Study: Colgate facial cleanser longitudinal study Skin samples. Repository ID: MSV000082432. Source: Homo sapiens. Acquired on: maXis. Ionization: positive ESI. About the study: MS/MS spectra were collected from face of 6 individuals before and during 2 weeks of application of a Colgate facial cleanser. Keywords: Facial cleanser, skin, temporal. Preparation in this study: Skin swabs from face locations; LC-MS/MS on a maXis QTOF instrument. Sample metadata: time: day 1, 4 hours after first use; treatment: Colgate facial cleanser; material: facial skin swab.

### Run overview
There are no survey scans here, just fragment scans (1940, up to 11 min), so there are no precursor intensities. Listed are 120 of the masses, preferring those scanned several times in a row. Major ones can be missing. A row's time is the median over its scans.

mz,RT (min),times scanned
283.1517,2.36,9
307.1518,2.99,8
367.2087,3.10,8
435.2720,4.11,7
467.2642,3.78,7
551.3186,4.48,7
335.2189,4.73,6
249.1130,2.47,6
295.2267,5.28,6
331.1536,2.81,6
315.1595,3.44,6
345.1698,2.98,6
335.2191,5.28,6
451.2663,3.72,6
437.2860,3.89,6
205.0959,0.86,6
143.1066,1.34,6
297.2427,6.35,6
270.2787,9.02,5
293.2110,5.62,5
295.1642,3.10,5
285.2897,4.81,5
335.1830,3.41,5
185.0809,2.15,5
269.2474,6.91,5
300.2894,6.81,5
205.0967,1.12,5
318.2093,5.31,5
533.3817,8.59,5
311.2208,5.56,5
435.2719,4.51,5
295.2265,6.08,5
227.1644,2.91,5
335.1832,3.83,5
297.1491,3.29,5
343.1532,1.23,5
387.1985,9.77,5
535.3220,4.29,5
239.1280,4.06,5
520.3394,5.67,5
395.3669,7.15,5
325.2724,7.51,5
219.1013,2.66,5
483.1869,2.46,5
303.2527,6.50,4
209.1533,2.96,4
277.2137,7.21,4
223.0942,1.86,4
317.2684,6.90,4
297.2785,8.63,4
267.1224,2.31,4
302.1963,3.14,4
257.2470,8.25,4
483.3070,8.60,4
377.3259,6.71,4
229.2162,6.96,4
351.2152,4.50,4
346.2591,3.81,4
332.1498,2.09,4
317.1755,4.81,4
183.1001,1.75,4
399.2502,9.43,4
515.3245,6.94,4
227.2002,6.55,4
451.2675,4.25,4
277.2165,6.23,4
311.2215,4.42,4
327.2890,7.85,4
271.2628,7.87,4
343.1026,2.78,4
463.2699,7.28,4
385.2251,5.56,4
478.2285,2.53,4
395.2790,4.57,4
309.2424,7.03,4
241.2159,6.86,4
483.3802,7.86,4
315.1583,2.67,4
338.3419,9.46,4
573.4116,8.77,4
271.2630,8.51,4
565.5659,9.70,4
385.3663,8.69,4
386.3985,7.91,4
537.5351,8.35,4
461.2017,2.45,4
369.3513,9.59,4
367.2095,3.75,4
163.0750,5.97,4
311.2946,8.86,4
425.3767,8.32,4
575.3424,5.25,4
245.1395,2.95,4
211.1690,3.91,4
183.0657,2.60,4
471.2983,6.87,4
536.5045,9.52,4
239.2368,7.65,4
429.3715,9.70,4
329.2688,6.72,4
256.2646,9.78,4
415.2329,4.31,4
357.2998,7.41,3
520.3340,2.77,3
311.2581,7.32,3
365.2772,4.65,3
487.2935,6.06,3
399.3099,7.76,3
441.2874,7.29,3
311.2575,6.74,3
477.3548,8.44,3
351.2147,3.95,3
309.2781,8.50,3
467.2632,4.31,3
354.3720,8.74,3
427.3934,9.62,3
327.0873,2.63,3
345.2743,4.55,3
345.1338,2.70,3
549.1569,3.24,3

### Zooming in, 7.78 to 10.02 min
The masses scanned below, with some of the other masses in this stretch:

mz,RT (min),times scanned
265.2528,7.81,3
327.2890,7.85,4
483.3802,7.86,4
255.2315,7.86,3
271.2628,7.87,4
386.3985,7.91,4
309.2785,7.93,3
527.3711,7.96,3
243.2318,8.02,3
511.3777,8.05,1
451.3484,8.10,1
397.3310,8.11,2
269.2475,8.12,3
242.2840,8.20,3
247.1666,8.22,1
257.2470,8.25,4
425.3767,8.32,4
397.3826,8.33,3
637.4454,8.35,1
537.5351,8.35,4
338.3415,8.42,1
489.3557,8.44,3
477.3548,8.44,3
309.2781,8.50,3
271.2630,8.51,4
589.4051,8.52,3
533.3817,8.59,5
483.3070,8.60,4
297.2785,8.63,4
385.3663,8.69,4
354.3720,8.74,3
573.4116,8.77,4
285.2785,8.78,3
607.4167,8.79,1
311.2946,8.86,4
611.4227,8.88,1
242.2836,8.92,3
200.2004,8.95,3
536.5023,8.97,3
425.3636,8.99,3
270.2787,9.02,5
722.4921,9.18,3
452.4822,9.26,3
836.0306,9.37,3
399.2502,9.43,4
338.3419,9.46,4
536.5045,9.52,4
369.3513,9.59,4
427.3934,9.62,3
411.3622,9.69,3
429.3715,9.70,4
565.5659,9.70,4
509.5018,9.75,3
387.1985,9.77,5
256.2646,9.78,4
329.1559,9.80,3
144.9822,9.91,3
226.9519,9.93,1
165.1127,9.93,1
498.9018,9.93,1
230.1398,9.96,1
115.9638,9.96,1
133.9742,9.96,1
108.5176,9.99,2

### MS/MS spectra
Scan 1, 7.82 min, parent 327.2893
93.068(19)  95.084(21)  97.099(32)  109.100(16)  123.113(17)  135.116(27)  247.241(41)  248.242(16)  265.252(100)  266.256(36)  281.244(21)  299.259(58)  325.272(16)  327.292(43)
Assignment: Tentatively the lipid FA 18:1 ester of ethylene glycol (C20H38O3, [M+H]+). Estimated probability 0.58.
Peak assignments: 327.292 C20H39O3+ precursor; 299.259 C18H35O3+ (loss of C2H4); 265.252 C18H33O+ (loss of C2H6O2); 247.241 C18H31+; 135.116 C10H15+; 109.100 C8H13+

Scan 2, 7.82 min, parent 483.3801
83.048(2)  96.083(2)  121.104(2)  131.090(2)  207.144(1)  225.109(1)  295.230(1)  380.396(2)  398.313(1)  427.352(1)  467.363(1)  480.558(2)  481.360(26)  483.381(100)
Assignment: Tentative composition C30H52NaO3+. A better scan would help confirm this.

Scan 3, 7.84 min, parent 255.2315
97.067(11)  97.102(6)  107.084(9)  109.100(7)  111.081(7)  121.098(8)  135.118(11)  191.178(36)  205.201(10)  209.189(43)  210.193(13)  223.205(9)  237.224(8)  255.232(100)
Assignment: Composition C16H31O2+; not identified further. A better scan would help confirm this. Estimated probability 0.96.
Peak assignments: 255.232 C16H31O2+ precursor; 223.205 C15H27O+ (loss of CH4O); 209.189 C14H25O+ (loss of C2H6O); 191.178 C14H23+; 111.081 C7H11O+ (loss of C9H20O); 109.100 C8H13+ (loss of C8H18O2); 97.102 C7H13+ (loss of C9H18O2)

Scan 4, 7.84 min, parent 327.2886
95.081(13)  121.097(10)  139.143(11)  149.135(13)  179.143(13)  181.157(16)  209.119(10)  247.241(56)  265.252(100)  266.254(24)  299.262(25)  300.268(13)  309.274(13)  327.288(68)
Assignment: Composition C20H39O3+; not identified further. Estimated probability 0.98.
Peak assignments: 327.288 C20H39O3+ precursor; 265.252 C18H33O+ (loss of C2H6O2); 247.241 C18H31+; 179.143 C12H19O+

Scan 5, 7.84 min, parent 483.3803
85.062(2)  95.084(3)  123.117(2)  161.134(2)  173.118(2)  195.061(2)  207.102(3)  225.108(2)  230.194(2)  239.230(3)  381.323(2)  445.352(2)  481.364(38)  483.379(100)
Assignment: Tentative composition C30H52NaO3+. A better scan would help confirm this.

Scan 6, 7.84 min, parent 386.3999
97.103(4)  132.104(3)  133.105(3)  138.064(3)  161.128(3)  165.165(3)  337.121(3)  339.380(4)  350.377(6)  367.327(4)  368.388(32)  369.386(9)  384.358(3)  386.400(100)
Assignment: Tentative composition C24H52NO2+. Estimated probability 0.66.
Peak assignments: 386.400 C24H52NO2+ precursor; 368.388 C24H50NO+ (loss of H2O); 350.377 C24H48N+ (loss of 2 H2O)

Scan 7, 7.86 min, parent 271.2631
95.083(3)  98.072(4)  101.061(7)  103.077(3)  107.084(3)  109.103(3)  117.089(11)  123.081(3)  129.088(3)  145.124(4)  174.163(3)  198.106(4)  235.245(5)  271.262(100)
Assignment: Tentative composition C17H35O2+.

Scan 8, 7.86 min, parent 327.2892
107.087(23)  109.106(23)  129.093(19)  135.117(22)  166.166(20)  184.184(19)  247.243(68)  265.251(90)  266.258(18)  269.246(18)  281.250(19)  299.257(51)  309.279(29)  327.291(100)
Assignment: Composition C20H39O3+; not identified further.

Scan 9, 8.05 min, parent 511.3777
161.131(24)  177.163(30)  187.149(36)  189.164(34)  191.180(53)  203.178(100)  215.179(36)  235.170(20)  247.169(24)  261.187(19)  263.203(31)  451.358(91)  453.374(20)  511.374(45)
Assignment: Composition C33H51O4+; not identified further. Estimated probability 1.00.
Peak assignments: 511.374 C33H51O4+ precursor; 453.374 C31H49O2+ (loss of C2H2O2); 451.358 C31H47O2+ (loss of C2H4O2); 247.169 C16H23O2+; 235.170 C15H23O2+; 215.179 C16H23+; 203.178 C15H23+; 191.180 C14H23+; 189.164 C14H21+; 187.149 C14H19+; 177.163 C13H21+; 161.131 C12H17+

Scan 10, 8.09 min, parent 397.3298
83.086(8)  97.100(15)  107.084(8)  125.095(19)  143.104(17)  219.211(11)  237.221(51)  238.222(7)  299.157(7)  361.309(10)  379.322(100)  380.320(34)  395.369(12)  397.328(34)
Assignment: Composition C24H45O4+; not identified further. Estimated probability 0.99.
Peak assignments: 397.328 C24H45O4+ precursor; 379.322 C24H43O3+ (loss of H2O); 361.309 C24H41O2+ (loss of 2 H2O); 237.221 C16H29O+ (loss of C8H16O3); 219.211 C16H27+ (loss of C8H18O4); 125.095 C8H13O+; 107.084 C8H11+; 97.100 C7H13+; 83.086 C6H11+

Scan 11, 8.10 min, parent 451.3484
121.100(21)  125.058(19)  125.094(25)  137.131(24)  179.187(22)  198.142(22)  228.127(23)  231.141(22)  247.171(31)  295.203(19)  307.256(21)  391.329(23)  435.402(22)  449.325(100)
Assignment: Losses from the precursor: C2H4O2 to 391.329.

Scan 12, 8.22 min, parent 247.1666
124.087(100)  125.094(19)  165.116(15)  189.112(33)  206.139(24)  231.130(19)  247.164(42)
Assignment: Composition C12H19N6+; not identified further. Estimated probability 0.92.
Peak assignments: 247.164 C12H19N6+ precursor; 206.139 C10H16N5+ (loss of C2H3N); 189.112 C10H13N4+ (loss of C2H6N2); 124.087 C6H10N3+ (loss of C6H9N3)

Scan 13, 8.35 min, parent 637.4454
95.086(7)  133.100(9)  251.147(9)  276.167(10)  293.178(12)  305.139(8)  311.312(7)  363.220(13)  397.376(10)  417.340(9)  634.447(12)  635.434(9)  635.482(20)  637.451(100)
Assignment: By mass alone: 95.086 C7H11+.

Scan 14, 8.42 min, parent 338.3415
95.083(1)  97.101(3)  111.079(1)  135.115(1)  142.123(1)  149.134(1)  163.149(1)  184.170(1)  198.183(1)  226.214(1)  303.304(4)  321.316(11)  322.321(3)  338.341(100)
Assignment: [M+H]+ of FA 22:1 amide, C22H43NO; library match, given at the level the spectrum supports.
Peak assignments: 338.341 C22H44NO+ precursor; 321.316 C22H41O+ (loss of NH3); 303.304 C22H39+ (loss of H2O + NH3); 198.183 C12H24NO+ (loss of C10H20); 184.170 C11H22NO+ (loss of C11H22); 163.149 C12H19+; 142.123 C8H16NO+ (loss of C14H28); 111.079 C7H11O+; 97.101 C7H13+

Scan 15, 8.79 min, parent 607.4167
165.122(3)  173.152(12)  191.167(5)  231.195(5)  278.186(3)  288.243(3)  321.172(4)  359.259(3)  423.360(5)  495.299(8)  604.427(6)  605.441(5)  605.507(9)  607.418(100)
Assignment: By mass alone: 165.122 C6H17N2O3+.

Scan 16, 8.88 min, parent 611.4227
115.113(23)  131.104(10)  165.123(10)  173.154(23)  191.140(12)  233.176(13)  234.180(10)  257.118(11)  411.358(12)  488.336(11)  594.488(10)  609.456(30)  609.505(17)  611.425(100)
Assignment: By mass alone: 173.154 C10H21O2+, 115.113 C7H15O+.

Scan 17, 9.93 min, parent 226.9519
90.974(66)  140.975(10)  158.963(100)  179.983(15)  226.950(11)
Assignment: Likely salt cluster ion. A better scan would help confirm this. Estimated probability 0.95.

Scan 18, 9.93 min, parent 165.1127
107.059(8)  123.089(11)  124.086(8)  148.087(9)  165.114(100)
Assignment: Tentative composition C8H13N4+. Estimated probability 0.61.
Peak assignments: 165.114 C8H13N4+ precursor; 148.087 C8H10N3+ (loss of NH3); 124.086 C6H10N3+ (loss of C2H3N); 107.059 C6H7N2+ (loss of C2H6N2)

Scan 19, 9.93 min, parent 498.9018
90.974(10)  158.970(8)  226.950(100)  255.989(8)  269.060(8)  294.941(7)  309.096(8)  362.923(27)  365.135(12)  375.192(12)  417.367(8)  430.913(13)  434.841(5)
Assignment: Likely salt cluster ion. Estimated probability 0.80.

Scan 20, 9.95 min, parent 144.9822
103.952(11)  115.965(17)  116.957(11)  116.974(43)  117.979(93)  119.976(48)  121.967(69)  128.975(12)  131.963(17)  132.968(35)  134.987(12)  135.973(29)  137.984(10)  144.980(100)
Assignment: Likely inorganic or metal-containing ion. Estimated probability 0.80.

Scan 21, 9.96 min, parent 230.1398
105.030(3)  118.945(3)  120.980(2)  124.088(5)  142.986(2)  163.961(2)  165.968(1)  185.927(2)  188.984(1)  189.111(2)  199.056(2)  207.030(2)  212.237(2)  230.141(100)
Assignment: Tentative composition C12H16N5+. This ion alone may not settle the call.

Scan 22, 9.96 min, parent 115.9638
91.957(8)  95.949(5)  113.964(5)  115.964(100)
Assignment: Likely inorganic or metal-containing ion. A better scan would help confirm this. Estimated probability 0.77.

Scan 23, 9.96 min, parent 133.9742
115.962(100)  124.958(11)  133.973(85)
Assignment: Likely inorganic or metal-containing ion. A better scan would help confirm this. Estimated probability 0.75.

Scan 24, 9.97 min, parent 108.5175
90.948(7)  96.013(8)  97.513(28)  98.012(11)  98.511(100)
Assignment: Likely inorganic or metal-containing ion. A better scan would help confirm this. Estimated probability 0.77.

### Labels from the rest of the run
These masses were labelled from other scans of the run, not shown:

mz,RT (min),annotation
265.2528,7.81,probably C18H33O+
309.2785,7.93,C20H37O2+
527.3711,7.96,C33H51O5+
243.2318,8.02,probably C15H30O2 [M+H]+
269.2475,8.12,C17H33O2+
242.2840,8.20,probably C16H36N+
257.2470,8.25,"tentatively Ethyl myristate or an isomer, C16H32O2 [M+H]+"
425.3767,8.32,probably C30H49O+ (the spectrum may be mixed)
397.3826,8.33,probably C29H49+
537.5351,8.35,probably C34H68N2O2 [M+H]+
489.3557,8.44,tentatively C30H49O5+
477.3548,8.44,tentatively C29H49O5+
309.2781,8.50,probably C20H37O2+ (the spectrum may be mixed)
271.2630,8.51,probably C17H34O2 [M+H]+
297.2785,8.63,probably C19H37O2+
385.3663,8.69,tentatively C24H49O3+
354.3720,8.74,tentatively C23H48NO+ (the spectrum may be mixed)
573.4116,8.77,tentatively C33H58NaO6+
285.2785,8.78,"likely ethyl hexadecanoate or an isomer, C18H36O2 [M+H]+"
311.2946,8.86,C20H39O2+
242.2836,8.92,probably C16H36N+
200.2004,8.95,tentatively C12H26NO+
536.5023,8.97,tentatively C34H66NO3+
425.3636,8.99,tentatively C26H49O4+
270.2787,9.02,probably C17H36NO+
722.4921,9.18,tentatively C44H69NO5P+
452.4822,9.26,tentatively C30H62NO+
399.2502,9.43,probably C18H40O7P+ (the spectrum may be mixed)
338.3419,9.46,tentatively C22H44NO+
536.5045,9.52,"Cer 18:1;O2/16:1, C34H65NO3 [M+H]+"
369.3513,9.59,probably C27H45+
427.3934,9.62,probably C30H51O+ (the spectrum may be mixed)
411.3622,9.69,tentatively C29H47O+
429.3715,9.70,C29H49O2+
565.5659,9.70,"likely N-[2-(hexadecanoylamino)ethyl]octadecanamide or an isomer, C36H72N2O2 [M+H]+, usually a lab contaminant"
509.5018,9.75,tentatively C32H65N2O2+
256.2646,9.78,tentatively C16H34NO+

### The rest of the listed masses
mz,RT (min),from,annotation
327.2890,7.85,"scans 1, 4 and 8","tentatively FA 18:1 ester of ethylene glycol, C20H38O3 [M+H]+"
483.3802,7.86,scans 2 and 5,tentatively C30H52NaO3+
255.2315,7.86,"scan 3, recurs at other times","probably C16H31O2+ (perhaps background, or a peak's tail)"
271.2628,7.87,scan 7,tentatively C17H35O2+
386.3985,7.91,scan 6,tentatively C24H52NO2+
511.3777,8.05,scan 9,C33H51O4+
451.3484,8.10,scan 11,no label
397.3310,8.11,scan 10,C24H45O4+
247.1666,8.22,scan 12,C12H19N6+
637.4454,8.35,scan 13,no label
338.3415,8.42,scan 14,"putatively FA 22:1 amide, C22H43NO [M+H]+, usually a lab contaminant"
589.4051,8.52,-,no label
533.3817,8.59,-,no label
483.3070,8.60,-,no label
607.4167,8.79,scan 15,no label
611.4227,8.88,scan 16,no label
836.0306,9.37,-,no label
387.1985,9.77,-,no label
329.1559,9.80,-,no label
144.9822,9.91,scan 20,probably an inorganic or metal-containing ion
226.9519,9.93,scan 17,probably a salt cluster ion
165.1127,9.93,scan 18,tentatively C8H13N4+
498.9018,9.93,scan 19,probably a salt cluster ion
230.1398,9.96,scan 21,tentatively C12H16N5+
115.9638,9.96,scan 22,probably an inorganic or metal-containing ion
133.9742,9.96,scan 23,probably an inorganic or metal-containing ion
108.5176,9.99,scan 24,probably an inorganic or metal-containing ion